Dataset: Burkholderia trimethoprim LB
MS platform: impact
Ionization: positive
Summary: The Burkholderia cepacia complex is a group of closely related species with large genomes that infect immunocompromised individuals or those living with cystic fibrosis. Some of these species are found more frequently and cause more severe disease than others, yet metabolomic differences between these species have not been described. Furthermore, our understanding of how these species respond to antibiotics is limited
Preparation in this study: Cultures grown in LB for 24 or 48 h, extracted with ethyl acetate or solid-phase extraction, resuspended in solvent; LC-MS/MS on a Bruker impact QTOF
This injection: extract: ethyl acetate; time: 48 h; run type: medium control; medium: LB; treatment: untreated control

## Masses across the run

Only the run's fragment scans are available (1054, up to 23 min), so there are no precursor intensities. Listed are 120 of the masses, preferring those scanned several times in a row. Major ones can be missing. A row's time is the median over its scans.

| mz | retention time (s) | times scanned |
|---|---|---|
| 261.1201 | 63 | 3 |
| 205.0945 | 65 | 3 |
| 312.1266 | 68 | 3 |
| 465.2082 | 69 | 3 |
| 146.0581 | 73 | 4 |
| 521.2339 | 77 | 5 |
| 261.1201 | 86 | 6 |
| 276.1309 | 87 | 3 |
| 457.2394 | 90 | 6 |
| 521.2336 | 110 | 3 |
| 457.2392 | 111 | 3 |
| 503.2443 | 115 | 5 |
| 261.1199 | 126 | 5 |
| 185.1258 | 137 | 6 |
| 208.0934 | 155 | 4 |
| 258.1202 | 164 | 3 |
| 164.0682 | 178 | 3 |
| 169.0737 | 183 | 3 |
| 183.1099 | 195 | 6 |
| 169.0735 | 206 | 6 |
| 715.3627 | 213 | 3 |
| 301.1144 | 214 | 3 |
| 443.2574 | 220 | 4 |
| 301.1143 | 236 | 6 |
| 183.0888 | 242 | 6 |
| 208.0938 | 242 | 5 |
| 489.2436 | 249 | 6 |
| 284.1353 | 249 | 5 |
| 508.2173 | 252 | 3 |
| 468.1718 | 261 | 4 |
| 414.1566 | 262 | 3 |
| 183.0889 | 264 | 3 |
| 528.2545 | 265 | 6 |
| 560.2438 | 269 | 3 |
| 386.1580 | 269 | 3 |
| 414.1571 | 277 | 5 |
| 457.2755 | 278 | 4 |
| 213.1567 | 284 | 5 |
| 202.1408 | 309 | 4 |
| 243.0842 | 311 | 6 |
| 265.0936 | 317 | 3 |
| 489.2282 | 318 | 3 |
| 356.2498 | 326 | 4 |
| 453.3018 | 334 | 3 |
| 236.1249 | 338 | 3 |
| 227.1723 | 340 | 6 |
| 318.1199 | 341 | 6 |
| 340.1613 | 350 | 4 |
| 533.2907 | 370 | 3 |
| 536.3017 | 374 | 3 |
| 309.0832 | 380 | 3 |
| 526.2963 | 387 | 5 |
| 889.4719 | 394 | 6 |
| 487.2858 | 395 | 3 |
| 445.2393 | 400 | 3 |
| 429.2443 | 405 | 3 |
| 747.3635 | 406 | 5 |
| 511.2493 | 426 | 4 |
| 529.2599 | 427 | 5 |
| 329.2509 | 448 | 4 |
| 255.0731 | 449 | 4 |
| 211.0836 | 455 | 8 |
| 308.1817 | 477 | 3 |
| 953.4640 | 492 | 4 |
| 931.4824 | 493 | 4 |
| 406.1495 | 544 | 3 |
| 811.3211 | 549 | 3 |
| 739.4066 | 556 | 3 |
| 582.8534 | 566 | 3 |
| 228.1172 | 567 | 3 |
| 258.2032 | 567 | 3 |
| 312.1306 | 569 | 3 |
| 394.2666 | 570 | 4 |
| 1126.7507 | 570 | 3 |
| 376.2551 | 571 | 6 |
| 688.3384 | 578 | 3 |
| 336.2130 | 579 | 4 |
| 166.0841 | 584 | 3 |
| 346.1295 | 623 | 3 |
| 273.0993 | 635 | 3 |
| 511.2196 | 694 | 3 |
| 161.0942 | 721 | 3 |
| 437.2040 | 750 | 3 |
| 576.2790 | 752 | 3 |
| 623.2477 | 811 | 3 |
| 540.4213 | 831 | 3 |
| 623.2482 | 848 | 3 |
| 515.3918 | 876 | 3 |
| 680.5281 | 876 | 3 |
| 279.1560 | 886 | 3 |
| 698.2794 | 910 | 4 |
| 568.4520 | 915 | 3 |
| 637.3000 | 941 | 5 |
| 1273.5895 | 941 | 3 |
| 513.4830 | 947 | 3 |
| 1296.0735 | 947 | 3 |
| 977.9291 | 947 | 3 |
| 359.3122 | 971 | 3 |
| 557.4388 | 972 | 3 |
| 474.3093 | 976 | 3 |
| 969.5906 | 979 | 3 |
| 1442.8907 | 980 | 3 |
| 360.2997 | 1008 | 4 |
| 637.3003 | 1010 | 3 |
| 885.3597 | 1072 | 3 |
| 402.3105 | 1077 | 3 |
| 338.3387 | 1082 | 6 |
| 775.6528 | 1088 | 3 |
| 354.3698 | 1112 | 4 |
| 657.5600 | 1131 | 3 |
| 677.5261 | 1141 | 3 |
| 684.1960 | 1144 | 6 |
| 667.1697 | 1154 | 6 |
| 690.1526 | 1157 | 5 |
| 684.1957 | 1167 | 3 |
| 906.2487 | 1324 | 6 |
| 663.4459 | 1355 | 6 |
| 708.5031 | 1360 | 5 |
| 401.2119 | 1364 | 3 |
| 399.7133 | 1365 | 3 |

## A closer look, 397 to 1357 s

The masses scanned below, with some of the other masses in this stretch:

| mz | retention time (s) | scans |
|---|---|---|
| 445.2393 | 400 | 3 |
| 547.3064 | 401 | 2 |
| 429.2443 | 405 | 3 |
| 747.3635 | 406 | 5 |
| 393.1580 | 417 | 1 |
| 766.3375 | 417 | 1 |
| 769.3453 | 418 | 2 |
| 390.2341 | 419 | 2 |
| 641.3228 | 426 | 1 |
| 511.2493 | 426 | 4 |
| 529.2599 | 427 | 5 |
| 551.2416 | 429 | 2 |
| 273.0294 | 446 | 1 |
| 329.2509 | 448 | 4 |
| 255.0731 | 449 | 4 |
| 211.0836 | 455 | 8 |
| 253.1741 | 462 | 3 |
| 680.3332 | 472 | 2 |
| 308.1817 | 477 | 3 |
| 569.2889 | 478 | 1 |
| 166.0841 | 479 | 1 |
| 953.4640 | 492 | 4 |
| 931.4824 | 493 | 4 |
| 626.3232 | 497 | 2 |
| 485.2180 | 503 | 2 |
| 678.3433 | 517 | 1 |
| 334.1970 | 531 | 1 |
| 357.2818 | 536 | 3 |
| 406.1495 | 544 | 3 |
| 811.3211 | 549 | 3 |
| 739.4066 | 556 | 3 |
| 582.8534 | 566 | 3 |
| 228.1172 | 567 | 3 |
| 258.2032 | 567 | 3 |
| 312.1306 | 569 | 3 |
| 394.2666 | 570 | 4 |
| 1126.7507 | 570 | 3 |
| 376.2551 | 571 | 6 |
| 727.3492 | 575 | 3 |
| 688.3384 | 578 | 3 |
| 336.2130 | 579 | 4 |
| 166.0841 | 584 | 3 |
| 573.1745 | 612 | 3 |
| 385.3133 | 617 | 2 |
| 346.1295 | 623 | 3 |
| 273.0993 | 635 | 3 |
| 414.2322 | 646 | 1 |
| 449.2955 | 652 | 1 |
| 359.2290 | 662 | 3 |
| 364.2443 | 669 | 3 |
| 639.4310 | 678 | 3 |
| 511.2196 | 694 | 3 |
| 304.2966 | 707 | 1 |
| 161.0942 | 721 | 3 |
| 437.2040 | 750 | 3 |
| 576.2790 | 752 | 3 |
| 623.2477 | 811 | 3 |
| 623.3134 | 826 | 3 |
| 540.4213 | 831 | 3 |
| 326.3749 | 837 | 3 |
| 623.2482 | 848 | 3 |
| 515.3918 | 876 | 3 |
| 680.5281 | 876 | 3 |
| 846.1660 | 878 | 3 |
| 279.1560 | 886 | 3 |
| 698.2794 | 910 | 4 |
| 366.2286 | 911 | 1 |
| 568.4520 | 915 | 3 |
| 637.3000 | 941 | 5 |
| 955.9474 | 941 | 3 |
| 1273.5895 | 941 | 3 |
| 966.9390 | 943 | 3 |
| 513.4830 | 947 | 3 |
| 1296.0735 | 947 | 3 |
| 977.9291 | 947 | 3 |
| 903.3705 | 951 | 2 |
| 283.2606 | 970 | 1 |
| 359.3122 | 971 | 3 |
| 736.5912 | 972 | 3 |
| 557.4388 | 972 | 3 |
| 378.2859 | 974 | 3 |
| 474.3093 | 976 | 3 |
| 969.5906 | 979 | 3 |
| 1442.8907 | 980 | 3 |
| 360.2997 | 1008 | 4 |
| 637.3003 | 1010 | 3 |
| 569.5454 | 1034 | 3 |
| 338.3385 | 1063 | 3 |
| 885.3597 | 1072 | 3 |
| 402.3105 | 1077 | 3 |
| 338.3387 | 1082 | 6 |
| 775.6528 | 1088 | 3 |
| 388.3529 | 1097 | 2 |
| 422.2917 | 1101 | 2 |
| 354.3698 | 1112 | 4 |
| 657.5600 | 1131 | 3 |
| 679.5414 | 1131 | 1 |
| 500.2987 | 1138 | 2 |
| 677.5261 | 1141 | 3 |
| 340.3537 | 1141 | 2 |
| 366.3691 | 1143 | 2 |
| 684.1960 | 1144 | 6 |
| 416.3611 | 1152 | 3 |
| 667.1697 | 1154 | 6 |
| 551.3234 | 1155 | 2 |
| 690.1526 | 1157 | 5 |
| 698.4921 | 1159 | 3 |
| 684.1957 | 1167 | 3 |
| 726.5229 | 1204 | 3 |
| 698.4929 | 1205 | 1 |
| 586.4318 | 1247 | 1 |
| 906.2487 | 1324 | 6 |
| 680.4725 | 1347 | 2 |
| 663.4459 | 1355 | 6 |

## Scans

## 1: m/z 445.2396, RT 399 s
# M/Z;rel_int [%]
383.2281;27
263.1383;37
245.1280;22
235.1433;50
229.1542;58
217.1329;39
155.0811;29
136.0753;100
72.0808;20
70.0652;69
By mass alone: 72.0808 C4H10N+, 70.0652 C4H8N+.

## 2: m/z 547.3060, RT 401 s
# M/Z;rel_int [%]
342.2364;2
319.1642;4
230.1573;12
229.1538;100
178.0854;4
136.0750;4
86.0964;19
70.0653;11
By mass alone: 86.0964 C5H12N+, 70.0653 C4H8N+.

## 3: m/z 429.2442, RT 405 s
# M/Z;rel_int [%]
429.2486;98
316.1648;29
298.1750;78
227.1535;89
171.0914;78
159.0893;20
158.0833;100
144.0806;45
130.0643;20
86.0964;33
Ion C23H33N4O4+, likely [M+H]+ of C23H32N4O4; structure open.
Peak formulas, by exact mass:
- 86.0964 C5H12N+
- 130.0643 C9H8N+
- 144.0806 C10H10N+
- 171.0914 C11H11N2+
- 227.1535 C15H19N2+
- 298.1750 C14H24N3O4+
- 316.1648 C17H22N3O3+
- 429.2486 precursor

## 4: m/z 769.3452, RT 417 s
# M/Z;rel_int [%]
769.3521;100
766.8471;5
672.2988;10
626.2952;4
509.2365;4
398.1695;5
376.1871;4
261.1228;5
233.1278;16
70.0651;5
Ion C39H50N6NaO9+, likely [M+Na]+ of C39H50N6O9; structure open.
Peak formulas, by exact mass:
- 70.0651 C4H8N+

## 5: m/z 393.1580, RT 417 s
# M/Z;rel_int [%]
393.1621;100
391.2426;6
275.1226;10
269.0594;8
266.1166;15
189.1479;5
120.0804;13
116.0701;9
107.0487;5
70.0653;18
By mass alone: 116.0701 C5H10NO2+, 70.0653 C4H8N+. Formula candidates: C18H25N4O4S+, score 0.17.

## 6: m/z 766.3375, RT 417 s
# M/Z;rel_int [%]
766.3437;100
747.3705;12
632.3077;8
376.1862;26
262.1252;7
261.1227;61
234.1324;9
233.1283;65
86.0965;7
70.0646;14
By mass alone: 86.0965 C5H12N+, 70.0646 C4H8N+.

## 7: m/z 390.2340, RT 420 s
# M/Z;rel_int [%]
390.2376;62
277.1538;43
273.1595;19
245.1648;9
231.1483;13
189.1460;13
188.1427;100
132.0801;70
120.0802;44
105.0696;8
Best ion formula, uncertain: C21H32N3O4+.
Peak formulas, by exact mass:
- 105.0696 C8H9+
- 120.0802 C8H10N+
- 132.0801 C9H10N+
- 188.1427 C13H18N+
- 231.1483 C14H19N2O+
- 245.1648 C15H21N2O+
- 273.1595 C16H21N2O2+
- 277.1538 C15H21N2O3+
- 390.2376 precursor

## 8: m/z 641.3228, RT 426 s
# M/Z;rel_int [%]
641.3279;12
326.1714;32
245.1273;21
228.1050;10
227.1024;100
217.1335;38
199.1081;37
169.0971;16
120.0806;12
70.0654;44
By mass alone: 120.0806 C8H10N+, 70.0654 C4H8N+.

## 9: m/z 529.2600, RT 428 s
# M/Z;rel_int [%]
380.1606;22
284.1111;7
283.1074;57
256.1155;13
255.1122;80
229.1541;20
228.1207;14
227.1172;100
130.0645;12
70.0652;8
Best ion formula, uncertain: C27H37N4O7+. Another ion of the same compound would help confirm this.
Peak formulas, by exact mass:
- 70.0652 C4H8N+
- 130.0645 C9H8N+
- 227.1172 C14H15N2O+
- 229.1541 C11H21N2O3+
- 255.1122 C15H15N2O2+
- 283.1074 C16H15N2O3+

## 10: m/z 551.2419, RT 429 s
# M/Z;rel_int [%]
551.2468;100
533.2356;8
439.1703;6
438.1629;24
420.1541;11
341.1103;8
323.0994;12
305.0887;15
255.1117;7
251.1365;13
Ion C27H36N4NaO7+, likely [M+Na]+ of C27H36N4O7; structure open.
Peak formulas, by exact mass:
- 533.2356 C27H34N4NaO6+ (H2O lost)
- 551.2468 precursor

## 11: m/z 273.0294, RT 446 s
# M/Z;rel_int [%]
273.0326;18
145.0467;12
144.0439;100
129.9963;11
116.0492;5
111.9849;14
Ion C13H9N2O3S+, likely [M+H]+ of C13H8N2O3S; structure open.
Possible structures for C13H8N2O3S [M+H]+ (probability):
- Indolokine A5, O=C(O)c1csc(C(=O)c2c[nH]c3ccccc23)n1 0.14
- 1H-indole-3-carbonyl 1,3-thiazole-4-carboxylate, O=C(OC(=O)c1c[nH]c2ccccc12)c1cscn1 0.07
- other 0.79
Peak formulas, by exact mass:
- 111.9849 C4H2NOS+
- 116.0492 C8H6N+
- 129.9963 C4H4NO2S+
- 144.0439 C9H6NO+
- 273.0326 precursor

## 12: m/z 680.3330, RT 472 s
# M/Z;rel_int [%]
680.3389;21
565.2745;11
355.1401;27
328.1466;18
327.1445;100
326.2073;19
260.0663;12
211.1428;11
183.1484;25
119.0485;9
Best ion formula, uncertain: C34H46N7O8+.
Peak formulas, by exact mass:
- 119.0485 C8H7O+
- 183.1484 C10H19N2O+
- 211.1428 C11H19N2O2+
- 680.3389 precursor

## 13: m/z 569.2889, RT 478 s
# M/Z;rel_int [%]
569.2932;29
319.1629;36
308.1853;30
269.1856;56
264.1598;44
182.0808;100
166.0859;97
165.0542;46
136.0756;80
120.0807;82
By mass alone: 120.0807 C8H10N+.

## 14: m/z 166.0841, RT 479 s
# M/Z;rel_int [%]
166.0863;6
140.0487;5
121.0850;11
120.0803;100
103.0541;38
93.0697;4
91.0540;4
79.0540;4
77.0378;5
Ion C9H12NO2+, likely [M+H]+ of C9H11NO2; structure open.
Possible structures for C9H11NO2 [M+H]+ (probability):
- Phenylalanine, NC(Cc1ccccc1)C(=O)O 0.15
- other 0.85
Peak formulas, by exact mass:
- 77.0378 C6H5+ (C3H7NO2 lost)
- 91.0540 C7H7+ (C2H5NO2 lost)
- 93.0697 C7H9+ (C2H3NO2 lost)
- 103.0541 C8H7+ (CH5NO2 lost)
- 120.0803 C8H10N+ (CH2O2 lost)
- 166.0863 precursor

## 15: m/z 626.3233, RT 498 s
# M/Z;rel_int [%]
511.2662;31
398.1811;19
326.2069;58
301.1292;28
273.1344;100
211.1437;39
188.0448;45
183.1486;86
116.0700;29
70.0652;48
Ion C31H44N7O7+, likely [M+H]+ of C31H43N7O7; structure open.
Peak formulas, by exact mass:
- 70.0652 C4H8N+
- 116.0700 C5H10NO2+
- 183.1486 C10H19N2O+
- 188.0448 C9H6N3O2+
- 211.1437 C11H19N2O2+

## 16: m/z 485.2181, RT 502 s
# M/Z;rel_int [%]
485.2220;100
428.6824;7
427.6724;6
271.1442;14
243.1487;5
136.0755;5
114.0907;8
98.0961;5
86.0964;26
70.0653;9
By mass alone: 98.0961 C6H12N+, 86.0964 C5H12N+, 70.0653 C4H8N+.

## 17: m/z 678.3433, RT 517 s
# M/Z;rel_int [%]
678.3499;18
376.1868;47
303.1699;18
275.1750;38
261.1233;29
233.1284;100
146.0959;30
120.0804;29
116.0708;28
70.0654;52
By mass alone: 116.0708 C5H10NO2+, 70.0654 C4H8N+.

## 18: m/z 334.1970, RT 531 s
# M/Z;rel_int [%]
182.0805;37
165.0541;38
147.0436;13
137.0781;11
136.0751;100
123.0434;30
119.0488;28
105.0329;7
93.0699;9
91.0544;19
By mass alone: 93.0699 C7H9+, 91.0544 C7H7+.

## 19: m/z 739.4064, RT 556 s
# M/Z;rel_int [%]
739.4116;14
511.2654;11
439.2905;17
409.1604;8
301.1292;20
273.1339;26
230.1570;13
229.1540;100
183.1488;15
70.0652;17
Ion C37H55N8O8+, likely [M+H]+ of C37H54N8O8; structure open.
Peak formulas, by exact mass:
- 70.0652 C4H8N+
- 183.1488 C10H19N2O+
- 229.1540 C11H21N2O3+
- 739.4116 precursor

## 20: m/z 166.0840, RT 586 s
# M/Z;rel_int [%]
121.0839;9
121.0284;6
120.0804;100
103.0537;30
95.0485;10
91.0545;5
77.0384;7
Ion C9H12NO2+, likely [M+H]+ of C9H11NO2; structure open.
Possible structures for C9H11NO2 [M+H]+ (probability):
- Phenylalanine, NC(Cc1ccccc1)C(=O)O 0.15
- other 0.85
Peak formulas, by exact mass:
- 77.0384 C6H5+ (C3H7NO2 lost)
- 91.0545 C7H7+ (C2H5NO2 lost)
- 95.0485 C6H7O+ (C3H5NO lost)
- 103.0537 C8H7+ (CH5NO2 lost)
- 120.0804 C8H10N+ (CH2O2 lost)
- 121.0284 C7H5O2+ (C2H7N lost)

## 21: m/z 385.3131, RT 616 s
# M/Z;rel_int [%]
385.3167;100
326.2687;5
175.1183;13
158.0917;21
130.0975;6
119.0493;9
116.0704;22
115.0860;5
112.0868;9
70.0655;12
[M+H]+ of C20H40N4O3; probably C14:0 N-Acyl Arginine, CCCCCCCCCCCCCC(=O)NC(CCCN=C(N)N)C(=O)O or a near isomer.
Possible structures for C20H40N4O3 [M+H]+ (probability):
- C14:0 N-Acyl Arginine, CCCCCCCCCCCCCC(=O)NC(CCCN=C(N)N)C(=O)O 0.28
- other 0.72
Peak formulas, by exact mass:
- 70.0655 C4H8N+
- 112.0868 C5H10N3+
- 115.0860 C5H11N2O+
- 116.0704 C5H10NO2+
- 119.0493 C8H7O+
- 130.0975 C5H12N3O+
- 158.0917 C6H12N3O2+
- 175.1183 C6H15N4O2+
- 326.2687 C19H36NO3+ (CH5N3 lost)
- 385.3167 precursor

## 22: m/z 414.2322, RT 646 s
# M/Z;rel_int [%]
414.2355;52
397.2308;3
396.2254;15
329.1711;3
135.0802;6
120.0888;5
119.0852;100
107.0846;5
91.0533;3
By mass alone: 119.0852 C9H11+.

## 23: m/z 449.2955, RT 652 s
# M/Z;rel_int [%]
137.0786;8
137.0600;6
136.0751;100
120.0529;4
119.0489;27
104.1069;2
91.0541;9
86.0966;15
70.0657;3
By mass alone: 91.0541 C7H7+, 86.0966 C5H12N+.

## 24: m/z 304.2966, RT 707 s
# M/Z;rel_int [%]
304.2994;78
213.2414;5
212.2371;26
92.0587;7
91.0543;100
[M]+ of C21H38N; a weak lead is Benzododecinium, CCCCCCCCCCCC[N+](C)(C)Cc1ccccc1 or something close to it. A better scan would help confirm this.
Peak formulas, by exact mass:
- 91.0543 C7H7+
- 212.2371 C14H30N+ (C7H8 lost)
- 304.2994 precursor

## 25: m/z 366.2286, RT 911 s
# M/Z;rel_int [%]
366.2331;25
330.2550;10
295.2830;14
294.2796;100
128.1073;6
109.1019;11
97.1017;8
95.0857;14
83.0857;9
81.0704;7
By mass alone: 109.1019 C8H13+, 97.1017 C7H13+, 95.0857 C7H11+, 83.0857 C6H11+, 81.0704 C6H9+.

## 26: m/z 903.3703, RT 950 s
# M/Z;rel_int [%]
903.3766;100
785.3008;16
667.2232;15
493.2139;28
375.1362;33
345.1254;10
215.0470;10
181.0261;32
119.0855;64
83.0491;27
By mass alone: 119.0855 C9H11+.

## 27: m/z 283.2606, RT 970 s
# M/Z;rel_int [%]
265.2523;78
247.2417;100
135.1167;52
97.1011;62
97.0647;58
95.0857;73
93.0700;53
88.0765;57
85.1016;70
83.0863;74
Ion C18H35O2+, likely [M+H]+ of C18H34O2; structure open.
Peak formulas, by exact mass:
- 83.0863 C6H11+
- 85.1016 C6H13+
- 93.0700 C7H9+
- 95.0857 C7H11+
- 97.0647 C6H9O+
- 97.1011 C7H13+
- 135.1167 C10H15+
- 247.2417 C18H31+ (2 H2O lost)
- 265.2523 C18H33O+ (H2O lost)

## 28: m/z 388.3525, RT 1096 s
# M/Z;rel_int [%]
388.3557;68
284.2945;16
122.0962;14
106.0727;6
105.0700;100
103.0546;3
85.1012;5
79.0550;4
By mass alone: 122.0962 C8H12N+, 105.0700 C8H9+.

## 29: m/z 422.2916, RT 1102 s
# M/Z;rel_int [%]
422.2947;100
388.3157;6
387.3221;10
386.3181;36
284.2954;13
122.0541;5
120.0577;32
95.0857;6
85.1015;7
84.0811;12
By mass alone: 95.0857 C7H11+, 85.1015 C6H13+, 84.0811 C5H10N+.

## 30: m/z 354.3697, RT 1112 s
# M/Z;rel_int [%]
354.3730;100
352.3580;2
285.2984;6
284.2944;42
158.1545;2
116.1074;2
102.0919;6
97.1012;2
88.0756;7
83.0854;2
Ion C23H48NO+, likely [M+H]+ of C23H47NO; structure open.
Peak formulas, by exact mass:
- 83.0854 C6H11+
- 88.0756 C4H10NO+
- 97.1012 C7H13+
- 102.0919 C5H12NO+
- 116.1074 C6H14NO+
- 158.1545 C9H20NO+
- 284.2944 C18H38NO+ (C5H10 lost)
- 354.3730 precursor

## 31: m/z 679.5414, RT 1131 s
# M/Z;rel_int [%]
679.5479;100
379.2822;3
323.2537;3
Best ion formula, uncertain: C39H76NaO7+.
Peak formulas, by exact mass:
- 323.2537 C18H36NaO3+
- 379.2822 C21H40NaO4+
- 679.5479 precursor

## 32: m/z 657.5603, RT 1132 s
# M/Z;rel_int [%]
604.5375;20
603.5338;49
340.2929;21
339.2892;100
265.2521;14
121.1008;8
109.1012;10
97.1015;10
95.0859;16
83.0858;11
Best ion formula, uncertain: C39H77O7+.
Peak formulas, by exact mass:
- 83.0858 C6H11+
- 95.0859 C7H11+
- 97.1015 C7H13+
- 109.1012 C8H13+
- 121.1008 C9H13+
- 265.2521 C18H33O+
- 339.2892 C21H39O3+
- 603.5338 C39H71O4+ (3 H2O lost)

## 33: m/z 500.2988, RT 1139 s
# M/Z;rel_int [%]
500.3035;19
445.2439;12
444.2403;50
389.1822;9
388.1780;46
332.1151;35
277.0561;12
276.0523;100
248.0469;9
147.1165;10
By mass alone: 147.1165 C11H15+. Formula candidates: C29H42NO6+, score 0.33.

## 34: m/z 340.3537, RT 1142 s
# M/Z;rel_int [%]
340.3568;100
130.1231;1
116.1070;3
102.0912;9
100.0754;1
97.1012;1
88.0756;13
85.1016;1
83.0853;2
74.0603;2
[M+H]+ of C22H45NO; a weak lead is Docosanamide, CCCCCCCCCCCCCCCCCCCCCC(N)=O or something close to it. Class: Fatty Acyls.
Peak formulas, by exact mass:
- 74.0603 C3H8NO+
- 83.0853 C6H11+
- 85.1016 C6H13+
- 88.0756 C4H10NO+
- 97.1012 C7H13+
- 100.0754 C5H10NO+
- 102.0912 C5H12NO+
- 116.1070 C6H14NO+
- 130.1231 C7H16NO+
- 340.3568 precursor

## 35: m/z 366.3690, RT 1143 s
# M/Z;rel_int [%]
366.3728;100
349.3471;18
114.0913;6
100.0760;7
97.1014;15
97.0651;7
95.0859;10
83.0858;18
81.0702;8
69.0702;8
Ion C24H48NO+, likely [M+H]+ of C24H47NO; structure open.
Peak formulas, by exact mass:
- 69.0702 C5H9+
- 81.0702 C6H9+
- 83.0858 C6H11+
- 95.0859 C7H11+
- 97.0651 C6H9O+
- 97.1014 C7H13+
- 100.0760 C5H10NO+
- 114.0913 C6H12NO+
- 349.3471 C24H45O+ (NH3 lost)
- 366.3728 precursor

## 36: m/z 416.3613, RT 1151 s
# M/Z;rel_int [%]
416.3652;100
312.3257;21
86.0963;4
Ion C25H51ClNO+, likely [M+H]+ of C25H50ClNO; structure open. A better scan would help confirm this.
Possible structures for C25H50ClNO [M+H]+ (probability):
- CCCCCCCCCCCCCCCCCCCC(=O)NCCCCCCl (in silico) 0.17
- other 0.83
Peak formulas, by exact mass:
- 86.0963 C5H12N+
- 312.3257 C20H42NO+
- 416.3652 precursor

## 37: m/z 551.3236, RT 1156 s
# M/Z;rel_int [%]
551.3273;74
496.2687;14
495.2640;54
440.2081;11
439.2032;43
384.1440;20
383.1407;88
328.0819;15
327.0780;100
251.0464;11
Tentatively bis(2,4-ditert-butylphenyl) phenyl phosphate, CC(C)(C)c1ccc(OP(=O)(Oc2ccccc2)Oc2ccc(C(C)(C)C)cc2C(C)(C)C)c(C(C)(C)C)c1 (C34H47O4P, [M+H]+). Class: Organic phosphoric acids and derivatives.
Possible structures for C34H47O4P [M+H]+ (probability):
- bis(2,4-ditert-butylphenyl) phenyl phosphate, CC(C)(C)c1ccc(OP(=O)(Oc2ccccc2)Oc2ccc(C(C)(C)C)cc2C(C)(C)C)c(C(C)(C)C)c1 0.69
- other 0.31
Peak formulas, by exact mass:
- 251.0464 C12H12O4P+
- 327.0780 C18H16O4P+
- 383.1407 C22H24O4P+
- 439.2032 C26H32O4P+
- 495.2640 C30H40O4P+ (C4H8 lost)
- 551.3273 precursor

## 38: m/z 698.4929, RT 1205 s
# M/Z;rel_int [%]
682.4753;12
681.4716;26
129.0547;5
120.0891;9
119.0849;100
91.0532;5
Ion C42H68NO7+, likely [M+NH4]+ of C42H64O7; structure open.
Possible structures for C42H64O7 [M+NH4]+ (probability):
- CCCCCCCCCCCCCCCCCC(=O)OCC(O)C1OC(c2ccc(C)c(C)c2)OC2COC(c3ccc(C)c(C)c3)OC21 0.33
- other 0.67
Peak formulas, by exact mass:
- 91.0532 C7H7+
- 119.0849 C9H11+
- 129.0547 C6H9O3+
- 681.4716 C42H65O7+ (NH3 lost)

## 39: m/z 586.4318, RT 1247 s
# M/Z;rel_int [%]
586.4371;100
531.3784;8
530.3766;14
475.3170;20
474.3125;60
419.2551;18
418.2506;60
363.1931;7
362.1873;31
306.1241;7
Ion C36H61NO3P+, likely [M+H]+ of C36H60NO3P; structure open.
Possible structures for C36H60NO3P [M+H]+ (probability):
- CCCCN(CCCC)P(=O)(Oc1ccc(C(C)(C)C)cc1C(C)(C)C)Oc1ccc(C(C)(C)C)cc1C(C)(C)C (in silico) 0.11
- CC(C)(C)c1cc(C(C)(C)C)c(OP(N)(=O)Oc2c(C(C)(C)C)cc(C(C)(C)C)cc2C(C)(C)C)c(C(C)(C)C)c1 (in silico) 0.03
- other 0.86
Peak formulas, by exact mass:
- 306.1241 C16H21NO3P+
- 362.1873 C20H29NO3P+
- 418.2506 C24H37NO3P+
- 474.3125 C28H45NO3P+
- 530.3766 C32H53NO3P+ (C4H8 lost)
- 586.4371 precursor

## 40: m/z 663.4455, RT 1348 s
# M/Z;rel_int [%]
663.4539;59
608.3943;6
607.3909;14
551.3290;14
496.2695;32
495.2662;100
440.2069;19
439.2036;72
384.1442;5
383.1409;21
Likely Tris(2,4-di-tert-butylphenyl)phosphate, CC(C)(C)c1ccc(OP(=O)(Oc2ccc(C(C)(C)C)cc2C(C)(C)C)Oc2ccc(C(C)(C)C)cc2C(C)(C)C)c(C(C)(C)C)c1 (C42H63O4P, [M+H]+).
Possible structures for C42H63O4P [M+H]+ (probability):
- Tris(2,4-di-tert-butylphenyl)phosphate, CC(C)(C)c1ccc(OP(=O)(Oc2ccc(C(C)(C)C)cc2C(C)(C)C)Oc2ccc(C(C)(C)C)cc2C(C)(C)C)c(C(C)(C)C)c1 0.84
- other 0.16
Peak formulas, by exact mass:
- 383.1409 C22H24O4P+
- 439.2036 C26H32O4P+
- 495.2662 C30H40O4P+
- 551.3290 C34H48O4P+
- 607.3909 C38H56O4P+ (C4H8 lost)
- 663.4539 precursor

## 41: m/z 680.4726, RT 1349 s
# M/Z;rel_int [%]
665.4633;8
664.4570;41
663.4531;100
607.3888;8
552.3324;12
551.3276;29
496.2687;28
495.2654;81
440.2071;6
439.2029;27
Likely Tris(2,4-di-tert-butylphenyl)phosphate, CC(C)(C)c1ccc(OP(=O)(Oc2ccc(C(C)(C)C)cc2C(C)(C)C)Oc2ccc(C(C)(C)C)cc2C(C)(C)C)c(C(C)(C)C)c1 (C42H63O4P, [M+NH4]+).
Possible structures for C42H63O4P [M+NH4]+ (probability):
- Tris(2,4-di-tert-butylphenyl)phosphate, CC(C)(C)c1ccc(OP(=O)(Oc2ccc(C(C)(C)C)cc2C(C)(C)C)Oc2ccc(C(C)(C)C)cc2C(C)(C)C)c(C(C)(C)C)c1 0.83
- other 0.17
Peak formulas, by exact mass:
- 439.2029 C26H32O4P+
- 495.2654 C30H40O4P+
- 551.3276 C34H48O4P+
- 607.3888 C38H56O4P+ (C4H11N lost)
- 663.4531 C42H64O4P+ (NH3 lost)

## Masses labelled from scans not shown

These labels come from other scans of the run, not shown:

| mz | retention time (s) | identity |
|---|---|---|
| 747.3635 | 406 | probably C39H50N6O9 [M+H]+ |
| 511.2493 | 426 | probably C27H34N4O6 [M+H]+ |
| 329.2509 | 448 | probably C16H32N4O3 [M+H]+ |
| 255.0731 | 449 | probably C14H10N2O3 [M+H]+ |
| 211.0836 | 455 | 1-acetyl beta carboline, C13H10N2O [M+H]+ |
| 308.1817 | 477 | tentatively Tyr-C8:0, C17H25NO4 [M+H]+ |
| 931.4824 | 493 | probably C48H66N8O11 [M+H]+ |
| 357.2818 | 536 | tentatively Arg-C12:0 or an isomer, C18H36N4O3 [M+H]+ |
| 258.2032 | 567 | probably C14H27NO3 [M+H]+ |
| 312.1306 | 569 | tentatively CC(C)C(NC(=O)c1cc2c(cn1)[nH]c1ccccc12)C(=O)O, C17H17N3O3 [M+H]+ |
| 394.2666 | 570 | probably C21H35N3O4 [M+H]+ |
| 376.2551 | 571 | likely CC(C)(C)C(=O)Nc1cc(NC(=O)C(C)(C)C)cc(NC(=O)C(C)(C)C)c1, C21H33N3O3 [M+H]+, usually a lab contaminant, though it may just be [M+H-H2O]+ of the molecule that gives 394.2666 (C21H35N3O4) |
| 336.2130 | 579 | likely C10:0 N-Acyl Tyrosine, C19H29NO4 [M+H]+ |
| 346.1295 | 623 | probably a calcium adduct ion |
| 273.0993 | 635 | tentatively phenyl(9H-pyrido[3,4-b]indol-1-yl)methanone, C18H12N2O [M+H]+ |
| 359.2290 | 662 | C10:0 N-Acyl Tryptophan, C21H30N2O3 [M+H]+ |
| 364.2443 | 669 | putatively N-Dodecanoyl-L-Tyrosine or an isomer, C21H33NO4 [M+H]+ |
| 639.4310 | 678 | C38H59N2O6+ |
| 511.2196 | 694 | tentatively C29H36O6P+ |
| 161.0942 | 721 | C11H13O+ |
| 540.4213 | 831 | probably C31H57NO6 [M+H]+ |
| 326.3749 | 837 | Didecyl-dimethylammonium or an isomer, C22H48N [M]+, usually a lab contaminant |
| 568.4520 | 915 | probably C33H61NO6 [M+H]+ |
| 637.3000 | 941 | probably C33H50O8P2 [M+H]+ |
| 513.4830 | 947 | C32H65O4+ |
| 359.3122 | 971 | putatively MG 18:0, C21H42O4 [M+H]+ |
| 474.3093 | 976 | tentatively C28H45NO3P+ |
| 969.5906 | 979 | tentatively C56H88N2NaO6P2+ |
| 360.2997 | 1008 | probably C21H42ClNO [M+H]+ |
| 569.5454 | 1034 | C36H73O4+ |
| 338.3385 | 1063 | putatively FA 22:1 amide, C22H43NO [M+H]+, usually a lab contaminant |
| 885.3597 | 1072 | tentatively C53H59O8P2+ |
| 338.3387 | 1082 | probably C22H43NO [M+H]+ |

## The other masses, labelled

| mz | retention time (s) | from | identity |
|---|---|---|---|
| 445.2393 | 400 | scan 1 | unknown |
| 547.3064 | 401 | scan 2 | unknown |
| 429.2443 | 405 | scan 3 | probably C23H32N4O4 [M+H]+ |
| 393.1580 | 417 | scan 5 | unknown |
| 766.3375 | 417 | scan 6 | unknown |
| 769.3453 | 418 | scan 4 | probably C39H50N6O9 [M+Na]+ |
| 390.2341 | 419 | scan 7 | tentatively C21H32N3O4+ |
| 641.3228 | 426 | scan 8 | unknown |
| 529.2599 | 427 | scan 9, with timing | probably [M+H]+ of the molecule that gives 551.2416 (C27H36N4O7) |
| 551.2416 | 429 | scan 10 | probably C27H36N4O7 [M+Na]+ |
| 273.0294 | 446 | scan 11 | probably C13H8N2O3S [M+H]+ |
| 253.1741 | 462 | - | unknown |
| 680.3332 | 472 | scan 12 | tentatively C34H46N7O8+ |
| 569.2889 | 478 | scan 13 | unknown |
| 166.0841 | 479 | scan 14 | probably C9H11NO2 [M+H]+ |
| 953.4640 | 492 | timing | probably [M+Na]+ of the molecule that gives 931.4824 (C48H66N8O11) |
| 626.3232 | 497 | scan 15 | probably C31H43N7O7 [M+H]+ |
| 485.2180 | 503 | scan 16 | unknown |
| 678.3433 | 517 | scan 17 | unknown |
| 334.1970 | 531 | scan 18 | unknown |
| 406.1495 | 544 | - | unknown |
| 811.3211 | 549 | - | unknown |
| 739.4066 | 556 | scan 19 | probably C37H54N8O8 [M+H]+ |
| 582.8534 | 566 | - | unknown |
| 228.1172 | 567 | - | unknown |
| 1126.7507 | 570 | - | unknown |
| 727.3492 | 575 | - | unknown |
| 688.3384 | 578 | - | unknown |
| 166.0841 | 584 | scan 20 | probably C9H11NO2 [M+H]+ |
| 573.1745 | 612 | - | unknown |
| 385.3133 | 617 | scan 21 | likely C14:0 N-Acyl Arginine or an isomer, C20H40N4O3 [M+H]+ |
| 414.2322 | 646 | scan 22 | unknown |
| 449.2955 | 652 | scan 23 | unknown |
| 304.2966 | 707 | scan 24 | tentatively Benzododecinium or an isomer, C21H38N [M]+, usually a lab contaminant |
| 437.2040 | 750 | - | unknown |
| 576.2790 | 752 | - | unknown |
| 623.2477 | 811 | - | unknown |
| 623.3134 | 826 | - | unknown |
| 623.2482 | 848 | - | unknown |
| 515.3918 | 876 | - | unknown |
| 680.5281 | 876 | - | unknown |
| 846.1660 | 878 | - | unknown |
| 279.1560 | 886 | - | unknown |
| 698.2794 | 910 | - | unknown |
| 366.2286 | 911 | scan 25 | unknown |
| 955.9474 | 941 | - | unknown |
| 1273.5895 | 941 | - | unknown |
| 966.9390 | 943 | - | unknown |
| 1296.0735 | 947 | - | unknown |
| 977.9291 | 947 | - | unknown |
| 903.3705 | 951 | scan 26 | unknown |
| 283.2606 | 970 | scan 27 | probably C18H34O2 [M+H]+ |
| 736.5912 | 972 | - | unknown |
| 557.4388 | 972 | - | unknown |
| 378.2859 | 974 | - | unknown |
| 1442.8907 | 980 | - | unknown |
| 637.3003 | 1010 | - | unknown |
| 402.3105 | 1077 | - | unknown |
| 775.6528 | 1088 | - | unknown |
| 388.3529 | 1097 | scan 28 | unknown |
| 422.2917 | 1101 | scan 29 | unknown |
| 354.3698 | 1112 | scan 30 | probably C23H47NO [M+H]+ |
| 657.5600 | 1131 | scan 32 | tentatively C39H77O7+ |
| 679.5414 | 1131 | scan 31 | tentatively C39H76NaO7+ |
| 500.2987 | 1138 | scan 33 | unknown |
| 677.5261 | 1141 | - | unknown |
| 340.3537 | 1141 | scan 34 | tentatively Docosanamide or an isomer, C22H45NO [M+H]+, usually a lab contaminant |
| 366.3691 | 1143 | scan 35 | probably C24H47NO [M+H]+ |
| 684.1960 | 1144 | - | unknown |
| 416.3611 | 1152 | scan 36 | probably C25H50ClNO [M+H]+ |
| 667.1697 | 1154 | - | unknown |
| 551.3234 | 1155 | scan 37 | tentatively bis(2,4-ditert-butylphenyl) phenyl phosphate, C34H47O4P [M+H]+, usually a lab contaminant |
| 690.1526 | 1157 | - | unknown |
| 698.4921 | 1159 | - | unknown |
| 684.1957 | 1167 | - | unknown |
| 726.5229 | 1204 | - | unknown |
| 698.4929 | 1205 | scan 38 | probably C42H64O7 [M+NH4]+ |
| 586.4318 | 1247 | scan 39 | probably C36H60NO3P [M+H]+ |
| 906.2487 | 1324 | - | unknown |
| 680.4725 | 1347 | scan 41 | likely Tris(2,4-di-tert-butylphenyl)phosphate, C42H63O4P [M+NH4]+, usually a lab contaminant |
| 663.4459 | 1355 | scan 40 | likely Tris(2,4-di-tert-butylphenyl)phosphate, C42H63O4P [M+H]+, usually a lab contaminant |

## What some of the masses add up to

- At 429 s, 2 masses probably come from one molecule, C27H36N4O7: 551.2416 [M+Na]+ and 529.2599 [M+H]+.
- At 493 s, 2 masses probably come from one molecule, C48H66N8O11: 931.4824 [M+H]+ and 953.4640 [M+Na]+.